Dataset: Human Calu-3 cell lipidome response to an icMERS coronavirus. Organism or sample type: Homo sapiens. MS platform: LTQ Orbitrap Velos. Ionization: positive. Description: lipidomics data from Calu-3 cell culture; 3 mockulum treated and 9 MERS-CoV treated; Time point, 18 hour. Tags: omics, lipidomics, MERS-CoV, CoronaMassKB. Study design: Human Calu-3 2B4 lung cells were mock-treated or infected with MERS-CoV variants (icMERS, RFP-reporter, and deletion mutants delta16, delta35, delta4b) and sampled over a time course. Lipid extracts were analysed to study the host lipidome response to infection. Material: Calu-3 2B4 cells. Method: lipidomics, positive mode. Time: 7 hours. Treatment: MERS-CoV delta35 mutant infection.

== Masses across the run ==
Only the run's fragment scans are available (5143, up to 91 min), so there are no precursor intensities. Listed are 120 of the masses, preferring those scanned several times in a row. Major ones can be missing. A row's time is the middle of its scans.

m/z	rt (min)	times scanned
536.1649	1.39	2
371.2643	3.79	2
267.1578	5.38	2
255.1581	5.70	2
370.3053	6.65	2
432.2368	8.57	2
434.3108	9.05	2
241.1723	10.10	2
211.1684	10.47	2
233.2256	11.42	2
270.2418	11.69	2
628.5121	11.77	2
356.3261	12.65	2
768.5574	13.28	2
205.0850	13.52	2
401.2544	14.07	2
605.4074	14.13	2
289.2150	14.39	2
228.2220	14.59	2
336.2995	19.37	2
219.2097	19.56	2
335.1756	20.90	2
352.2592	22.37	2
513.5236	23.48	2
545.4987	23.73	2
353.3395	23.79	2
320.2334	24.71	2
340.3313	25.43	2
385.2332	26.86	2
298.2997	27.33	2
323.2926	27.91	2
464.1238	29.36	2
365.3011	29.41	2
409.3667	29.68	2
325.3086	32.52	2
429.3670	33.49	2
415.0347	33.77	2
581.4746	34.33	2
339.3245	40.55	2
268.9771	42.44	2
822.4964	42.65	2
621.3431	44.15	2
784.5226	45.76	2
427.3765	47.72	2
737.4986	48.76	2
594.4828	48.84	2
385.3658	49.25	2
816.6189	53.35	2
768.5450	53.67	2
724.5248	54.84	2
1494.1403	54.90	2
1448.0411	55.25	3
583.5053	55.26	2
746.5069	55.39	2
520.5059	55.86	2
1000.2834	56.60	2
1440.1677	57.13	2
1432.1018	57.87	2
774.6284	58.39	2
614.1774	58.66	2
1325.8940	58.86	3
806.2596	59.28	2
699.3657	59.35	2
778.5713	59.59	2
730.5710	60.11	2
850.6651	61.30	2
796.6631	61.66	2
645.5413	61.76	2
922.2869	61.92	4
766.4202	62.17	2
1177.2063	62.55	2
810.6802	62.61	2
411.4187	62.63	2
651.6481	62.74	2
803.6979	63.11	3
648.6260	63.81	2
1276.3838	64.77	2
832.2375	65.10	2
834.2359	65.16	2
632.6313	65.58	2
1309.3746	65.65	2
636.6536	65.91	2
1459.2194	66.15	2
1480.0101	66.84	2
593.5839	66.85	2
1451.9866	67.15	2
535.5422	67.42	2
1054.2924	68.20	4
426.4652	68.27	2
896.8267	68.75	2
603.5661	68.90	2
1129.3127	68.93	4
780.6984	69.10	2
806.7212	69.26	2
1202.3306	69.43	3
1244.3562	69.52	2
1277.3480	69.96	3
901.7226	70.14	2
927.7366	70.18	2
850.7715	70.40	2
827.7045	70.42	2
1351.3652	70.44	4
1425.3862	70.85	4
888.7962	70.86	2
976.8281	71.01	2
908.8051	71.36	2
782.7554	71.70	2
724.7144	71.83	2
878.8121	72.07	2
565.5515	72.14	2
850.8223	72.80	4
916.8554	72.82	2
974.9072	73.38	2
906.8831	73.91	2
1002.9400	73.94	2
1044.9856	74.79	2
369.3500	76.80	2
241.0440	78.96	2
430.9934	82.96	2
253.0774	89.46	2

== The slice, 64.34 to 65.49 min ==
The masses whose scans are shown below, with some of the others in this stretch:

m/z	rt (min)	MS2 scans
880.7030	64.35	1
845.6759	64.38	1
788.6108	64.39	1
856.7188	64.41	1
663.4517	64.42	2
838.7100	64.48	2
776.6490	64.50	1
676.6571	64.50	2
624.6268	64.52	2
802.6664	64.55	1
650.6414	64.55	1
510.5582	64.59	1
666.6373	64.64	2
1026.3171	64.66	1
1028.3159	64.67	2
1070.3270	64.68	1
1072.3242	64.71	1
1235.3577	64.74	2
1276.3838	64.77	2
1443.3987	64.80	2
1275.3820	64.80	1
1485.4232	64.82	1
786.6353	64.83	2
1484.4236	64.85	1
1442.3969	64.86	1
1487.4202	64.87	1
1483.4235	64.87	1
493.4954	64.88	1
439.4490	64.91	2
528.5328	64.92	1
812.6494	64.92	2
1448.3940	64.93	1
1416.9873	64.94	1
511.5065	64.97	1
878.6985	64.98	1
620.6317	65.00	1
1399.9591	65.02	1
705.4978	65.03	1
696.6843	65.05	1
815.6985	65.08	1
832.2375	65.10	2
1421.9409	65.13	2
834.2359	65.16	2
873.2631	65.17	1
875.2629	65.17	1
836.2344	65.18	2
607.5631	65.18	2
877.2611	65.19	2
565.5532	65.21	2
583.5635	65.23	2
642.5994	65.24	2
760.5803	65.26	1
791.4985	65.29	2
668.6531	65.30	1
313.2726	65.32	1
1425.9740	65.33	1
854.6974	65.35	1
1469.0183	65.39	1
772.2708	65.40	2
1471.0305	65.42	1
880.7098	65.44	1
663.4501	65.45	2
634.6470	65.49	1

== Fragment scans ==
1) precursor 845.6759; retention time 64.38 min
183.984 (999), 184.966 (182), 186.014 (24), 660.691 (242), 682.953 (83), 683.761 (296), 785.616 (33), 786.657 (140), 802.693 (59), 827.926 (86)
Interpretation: Tentative composition C48H95NO8P+. The selected precursor is its M+1 isotope peak.

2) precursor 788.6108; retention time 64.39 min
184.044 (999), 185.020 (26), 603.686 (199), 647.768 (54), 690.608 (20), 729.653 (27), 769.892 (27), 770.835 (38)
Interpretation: Tentative composition C44H87NO8P+. This scan alone may not settle the call. Estimated probability 0.69.

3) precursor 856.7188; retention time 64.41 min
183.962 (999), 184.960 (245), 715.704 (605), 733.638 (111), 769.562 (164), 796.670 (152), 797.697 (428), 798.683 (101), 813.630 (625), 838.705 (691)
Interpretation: Tentative composition C50H98NO9+. This scan alone may not settle the call.

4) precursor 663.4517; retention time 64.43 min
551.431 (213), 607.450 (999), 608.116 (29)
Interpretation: The ion is C42H64O4P+. This scan alone may not settle the call. Much of the strong signal is not assigned to this ion.

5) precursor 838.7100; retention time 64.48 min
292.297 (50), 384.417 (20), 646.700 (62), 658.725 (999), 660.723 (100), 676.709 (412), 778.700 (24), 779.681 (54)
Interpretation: The ion is C50H96NO8+. This scan alone may not settle the call.

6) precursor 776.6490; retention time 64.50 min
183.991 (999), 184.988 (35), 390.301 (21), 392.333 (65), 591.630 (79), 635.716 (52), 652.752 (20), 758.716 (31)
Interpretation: Tentative composition C44H91NO7P+.

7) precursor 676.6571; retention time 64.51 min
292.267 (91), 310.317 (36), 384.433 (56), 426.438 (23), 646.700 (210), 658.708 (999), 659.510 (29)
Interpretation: Likely inorganic or metal-containing ion. This scan alone may not settle the call. Estimated probability 0.78.

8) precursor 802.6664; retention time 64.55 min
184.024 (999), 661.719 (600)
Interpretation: Tentative composition C46H93NO7P+. This scan alone may not settle the call.

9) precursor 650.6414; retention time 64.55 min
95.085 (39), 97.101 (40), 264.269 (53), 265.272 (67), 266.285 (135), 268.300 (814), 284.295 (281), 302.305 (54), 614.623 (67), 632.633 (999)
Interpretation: A weak lead: Cer 42:1;O2, C42H83NO3, [M+H]+. Estimated probability 0.65.
Peak formulas, by exact mass:
  264.269 C18H34N+
  266.285 C18H36N+
  268.300 C18H38N+
  284.295 C18H38NO+
  302.305 C18H40NO2+
  614.623 C42H80NO+ loss of 2 H2O
  632.633 C42H82NO2+ loss of H2O

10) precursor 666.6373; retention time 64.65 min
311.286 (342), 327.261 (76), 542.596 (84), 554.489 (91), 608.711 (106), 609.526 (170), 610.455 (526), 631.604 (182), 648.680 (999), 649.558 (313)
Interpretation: Tentative composition C42H84NO4+. Much of the strong signal is not assigned to this ion.

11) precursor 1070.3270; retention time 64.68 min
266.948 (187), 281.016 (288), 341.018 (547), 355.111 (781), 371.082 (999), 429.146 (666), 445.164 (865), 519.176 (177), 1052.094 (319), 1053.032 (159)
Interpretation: Likely siloxane background ion. This scan alone may not settle the call. Estimated probability 0.90.

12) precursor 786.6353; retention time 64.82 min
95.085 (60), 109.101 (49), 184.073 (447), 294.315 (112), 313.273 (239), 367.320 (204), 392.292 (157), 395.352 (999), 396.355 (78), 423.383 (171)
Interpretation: A weak lead: PE O-40:2, C45H88NO7P, [M+H]+. Estimated probability 0.55.
Peak formulas, by exact mass:
  95.085 C7H11+
  109.101 C8H13+
  184.073 C5H15NO4P+
  294.315 C20H40N+
  313.273 C19H37O3+
  367.320 C23H43O3+
  392.292 C20H43NO4P+
  395.352 C25H47O3+
  423.383 C27H51O3+

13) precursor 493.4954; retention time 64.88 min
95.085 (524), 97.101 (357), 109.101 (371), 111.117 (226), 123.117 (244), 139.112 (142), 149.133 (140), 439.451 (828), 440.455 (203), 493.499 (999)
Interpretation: Tentative composition C33H65O2+. This scan alone may not settle the call. Estimated probability 0.72.
Peak formulas, by exact mass:
  95.085 C7H11+
  97.101 C7H13+
  109.101 C8H13+
  111.117 C8H15+
  123.117 C9H15+
  139.112 C9H15O+
  149.133 C11H17+
  439.451 C29H59O2+ loss of C4H6
  493.499 precursor

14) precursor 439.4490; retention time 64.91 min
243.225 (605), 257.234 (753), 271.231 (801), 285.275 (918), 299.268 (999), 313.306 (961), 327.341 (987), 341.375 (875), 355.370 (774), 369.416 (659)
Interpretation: Tentative composition C29H59O2+. This scan alone may not settle the call. Much of the strong signal is not assigned to this ion.

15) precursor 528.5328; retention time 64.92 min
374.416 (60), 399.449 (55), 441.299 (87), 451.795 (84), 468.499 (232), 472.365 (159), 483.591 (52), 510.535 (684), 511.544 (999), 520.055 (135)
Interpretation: Tentative composition C33H70NO3+. This scan alone may not settle the call. Much of the strong signal is not assigned to this ion.

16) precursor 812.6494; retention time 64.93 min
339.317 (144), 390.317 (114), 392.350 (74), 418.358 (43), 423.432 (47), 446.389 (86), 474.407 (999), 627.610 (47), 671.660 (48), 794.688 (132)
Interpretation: C47H91NO7P+; most likely C47H90NO7P as [M+H]+. No structure assigned. This scan alone may not settle the call. Estimated probability 0.92.
Peak formulas, by exact mass:
  474.407 C27H57NO3P+
  627.610 C43H79O2+

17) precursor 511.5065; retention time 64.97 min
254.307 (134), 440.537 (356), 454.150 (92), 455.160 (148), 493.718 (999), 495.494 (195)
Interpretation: The ion is C33H67O3+. This scan alone may not settle the call.

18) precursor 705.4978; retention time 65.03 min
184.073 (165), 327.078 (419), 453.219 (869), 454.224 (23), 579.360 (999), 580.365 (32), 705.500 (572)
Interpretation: Tentative composition C45H70O4P+. This scan alone may not settle the call. Estimated probability 0.71.
Peak formulas, by exact mass:
  327.078 C18H16O4P+
  453.219 C27H34O4P+
  579.360 C36H52O4P+
  705.500 precursor
Ranked candidates for C45H69O4P [M+H]+:
  tris(4-nonylphenyl) phosphate, CCCCCCCCCc1ccc(OP(=O)(Oc2ccc(CCCCCCCCC)cc2)Oc2ccc(CCCCCCCCC)cc2)cc1: 0.05
  tris(2-nonylphenyl) phosphate, CCCCCCCCCc1ccccc1OP(=O)(Oc1ccccc1CCCCCCCCC)Oc1ccccc1CCCCCCCCC: 0.05
  not listed: 0.90

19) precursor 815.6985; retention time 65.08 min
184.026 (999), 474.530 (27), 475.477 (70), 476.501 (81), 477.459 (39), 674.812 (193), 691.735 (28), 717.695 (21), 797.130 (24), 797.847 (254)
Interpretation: Tentative composition C47H96N2O6P+. This scan alone may not settle the call.

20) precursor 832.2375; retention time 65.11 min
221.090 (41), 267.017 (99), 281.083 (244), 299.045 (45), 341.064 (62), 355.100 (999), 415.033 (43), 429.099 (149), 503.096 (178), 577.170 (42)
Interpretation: Likely siloxane background ion. This scan alone may not settle the call. Estimated probability 0.93.

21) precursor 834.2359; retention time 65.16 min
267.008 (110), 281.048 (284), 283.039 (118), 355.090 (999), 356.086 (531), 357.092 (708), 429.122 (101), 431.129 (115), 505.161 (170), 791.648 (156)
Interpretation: Likely siloxane background ion. This scan alone may not settle the call. Estimated probability 0.93.

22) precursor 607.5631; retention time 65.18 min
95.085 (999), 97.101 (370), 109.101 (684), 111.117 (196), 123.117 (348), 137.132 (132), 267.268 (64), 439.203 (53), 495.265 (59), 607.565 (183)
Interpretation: The ion is C39H75O4+. Estimated probability 1.00. Likely class: Glycerolipids.
Peak formulas, by exact mass:
  95.085 C7H11+
  97.101 C7H13+
  109.101 C8H13+
  111.117 C8H15+
  123.117 C9H15+
  137.132 C10H17+
  267.268 C18H35O+
  607.565 precursor

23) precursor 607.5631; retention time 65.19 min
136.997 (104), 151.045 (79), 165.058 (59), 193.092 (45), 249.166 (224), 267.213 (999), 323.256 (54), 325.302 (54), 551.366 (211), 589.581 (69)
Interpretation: The ion is C39H75O4+. This scan alone may not settle the call.

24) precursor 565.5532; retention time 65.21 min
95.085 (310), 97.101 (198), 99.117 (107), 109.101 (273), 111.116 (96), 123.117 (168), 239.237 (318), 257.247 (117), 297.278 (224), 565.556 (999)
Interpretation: Tentative composition C37H73O3+. This ion alone may not settle the call. Estimated probability 0.51.
Peak formulas, by exact mass:
  95.085 C7H11+
  97.101 C7H13+
  99.117 C7H15+
  109.101 C8H13+
  111.116 C8H15+
  123.117 C9H15+
  239.237 C16H31O+
  257.247 C16H33O2+
  297.278 C19H37O2+
  565.556 precursor

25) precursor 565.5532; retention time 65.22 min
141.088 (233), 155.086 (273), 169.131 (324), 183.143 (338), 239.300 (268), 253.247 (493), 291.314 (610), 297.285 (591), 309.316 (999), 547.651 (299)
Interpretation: Tentative composition C37H73O3+. Much of the strong signal is not assigned to this ion.

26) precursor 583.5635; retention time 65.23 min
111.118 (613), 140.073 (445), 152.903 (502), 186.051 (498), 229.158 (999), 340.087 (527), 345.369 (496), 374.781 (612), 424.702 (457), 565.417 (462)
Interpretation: Tentative composition C37H75O4+.

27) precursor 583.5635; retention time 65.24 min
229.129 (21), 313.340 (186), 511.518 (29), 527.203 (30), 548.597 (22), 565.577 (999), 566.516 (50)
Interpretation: Tentative composition C37H75O4+. This scan alone may not settle the call. Much of the strong signal is not assigned to this ion.

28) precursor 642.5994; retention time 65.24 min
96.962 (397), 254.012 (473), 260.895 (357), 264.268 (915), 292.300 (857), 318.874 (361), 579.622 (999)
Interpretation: Tentative composition C39H80NO5+.

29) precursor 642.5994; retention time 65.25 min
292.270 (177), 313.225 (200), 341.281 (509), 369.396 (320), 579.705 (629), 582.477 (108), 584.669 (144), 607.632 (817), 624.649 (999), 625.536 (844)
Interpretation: Tentative composition C39H80NO5+.

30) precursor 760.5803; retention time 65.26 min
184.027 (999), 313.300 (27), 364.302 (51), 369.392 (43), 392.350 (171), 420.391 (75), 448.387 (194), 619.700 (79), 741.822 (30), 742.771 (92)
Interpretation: Tentative composition C42H83NO8P+. This scan alone may not settle the call.

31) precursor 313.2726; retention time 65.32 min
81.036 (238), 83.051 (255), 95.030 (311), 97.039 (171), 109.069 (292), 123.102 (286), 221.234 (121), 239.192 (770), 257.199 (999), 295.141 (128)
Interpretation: Tentative composition C19H37O3+. This scan alone may not settle the call. Much of the strong signal is not assigned to this ion.

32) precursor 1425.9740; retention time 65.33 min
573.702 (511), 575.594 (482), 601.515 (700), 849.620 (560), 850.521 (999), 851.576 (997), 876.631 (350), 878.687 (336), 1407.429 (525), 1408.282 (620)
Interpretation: Tentative composition C77H144NaO17P2+. This scan alone may not settle the call. Much of the strong signal is not assigned to this ion.

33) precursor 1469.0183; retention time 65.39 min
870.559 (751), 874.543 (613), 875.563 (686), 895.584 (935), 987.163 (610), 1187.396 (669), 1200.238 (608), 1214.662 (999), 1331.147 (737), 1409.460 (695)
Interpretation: Tentative composition C81H148NO17P2+. This scan alone may not settle the call. Much of the strong signal is not assigned to this ion.

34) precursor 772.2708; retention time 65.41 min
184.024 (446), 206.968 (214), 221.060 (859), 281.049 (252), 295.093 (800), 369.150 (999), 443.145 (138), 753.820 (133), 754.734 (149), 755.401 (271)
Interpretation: Likely siloxane background ion. This scan alone may not settle the call. Estimated probability 0.93.

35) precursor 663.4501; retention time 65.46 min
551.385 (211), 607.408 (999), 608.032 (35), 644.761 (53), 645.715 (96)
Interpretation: The ion is C42H64O4P+. This scan alone may not settle the call.

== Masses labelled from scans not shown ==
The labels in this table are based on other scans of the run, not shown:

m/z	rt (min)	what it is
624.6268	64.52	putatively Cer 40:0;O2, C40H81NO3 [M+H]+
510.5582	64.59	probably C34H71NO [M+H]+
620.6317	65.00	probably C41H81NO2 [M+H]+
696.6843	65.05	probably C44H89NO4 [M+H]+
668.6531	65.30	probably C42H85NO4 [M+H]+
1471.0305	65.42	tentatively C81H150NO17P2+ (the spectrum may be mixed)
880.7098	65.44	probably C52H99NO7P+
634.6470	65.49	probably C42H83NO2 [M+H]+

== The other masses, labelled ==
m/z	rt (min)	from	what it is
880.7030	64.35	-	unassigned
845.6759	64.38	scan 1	perhaps an isotope peak of C48H95NO8P+
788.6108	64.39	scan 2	tentatively C44H87NO8P+
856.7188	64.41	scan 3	tentatively C50H98NO9+
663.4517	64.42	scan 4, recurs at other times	probably C42H64O4P+ (the spectrum may be mixed) (perhaps background, or a peak's tail)
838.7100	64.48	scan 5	probably C50H96NO8+
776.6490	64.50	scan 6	tentatively C44H91NO7P+
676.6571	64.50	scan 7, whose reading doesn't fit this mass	unassigned
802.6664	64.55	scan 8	tentatively C46H93NO7P+
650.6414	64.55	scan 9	tentatively Cer 42:1;O2, C42H83NO3 [M+H]+
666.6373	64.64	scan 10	tentatively C42H84NO4+ (the spectrum may be mixed)
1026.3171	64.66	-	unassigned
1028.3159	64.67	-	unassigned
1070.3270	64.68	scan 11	probably a siloxane background ion
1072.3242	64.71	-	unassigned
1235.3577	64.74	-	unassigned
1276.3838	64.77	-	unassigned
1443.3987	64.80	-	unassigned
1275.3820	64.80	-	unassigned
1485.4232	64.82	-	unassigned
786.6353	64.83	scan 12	tentatively PE O-40:2, C45H88NO7P [M+H]+
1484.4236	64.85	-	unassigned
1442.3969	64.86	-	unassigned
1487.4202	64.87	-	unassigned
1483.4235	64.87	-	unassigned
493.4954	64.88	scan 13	tentatively C33H65O2+
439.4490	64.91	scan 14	tentatively C29H59O2+ (the spectrum may be mixed)
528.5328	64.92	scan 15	tentatively C33H70NO3+ (the spectrum may be mixed)
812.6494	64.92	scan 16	probably C47H90NO7P [M+H]+
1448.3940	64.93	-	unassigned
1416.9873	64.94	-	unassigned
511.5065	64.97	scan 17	probably C33H67O3+
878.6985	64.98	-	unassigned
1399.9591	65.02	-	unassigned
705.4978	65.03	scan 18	tentatively C45H70O4P+
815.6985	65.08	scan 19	tentatively C47H96N2O6P+
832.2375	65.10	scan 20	probably a siloxane background ion
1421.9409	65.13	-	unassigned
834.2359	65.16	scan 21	probably a siloxane background ion
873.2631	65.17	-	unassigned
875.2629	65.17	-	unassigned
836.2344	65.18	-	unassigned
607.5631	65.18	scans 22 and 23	C39H75O4+
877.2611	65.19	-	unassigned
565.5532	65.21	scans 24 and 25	tentatively C37H73O3+
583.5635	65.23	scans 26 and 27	tentatively C37H75O4+
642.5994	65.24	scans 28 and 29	tentatively C39H80NO5+
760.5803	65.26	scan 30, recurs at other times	tentatively C42H83NO8P+ (perhaps background, or a peak's tail)
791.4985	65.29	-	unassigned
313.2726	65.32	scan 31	tentatively C19H37O3+ (the spectrum may be mixed)
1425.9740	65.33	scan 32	tentatively C77H144NaO17P2+ (the spectrum may be mixed)
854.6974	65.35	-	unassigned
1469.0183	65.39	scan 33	tentatively C81H148NO17P2+ (the spectrum may be mixed)
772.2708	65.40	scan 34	probably a siloxane background ion
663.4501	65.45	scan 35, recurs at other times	probably C42H64O4P+ (perhaps background, or a peak's tail)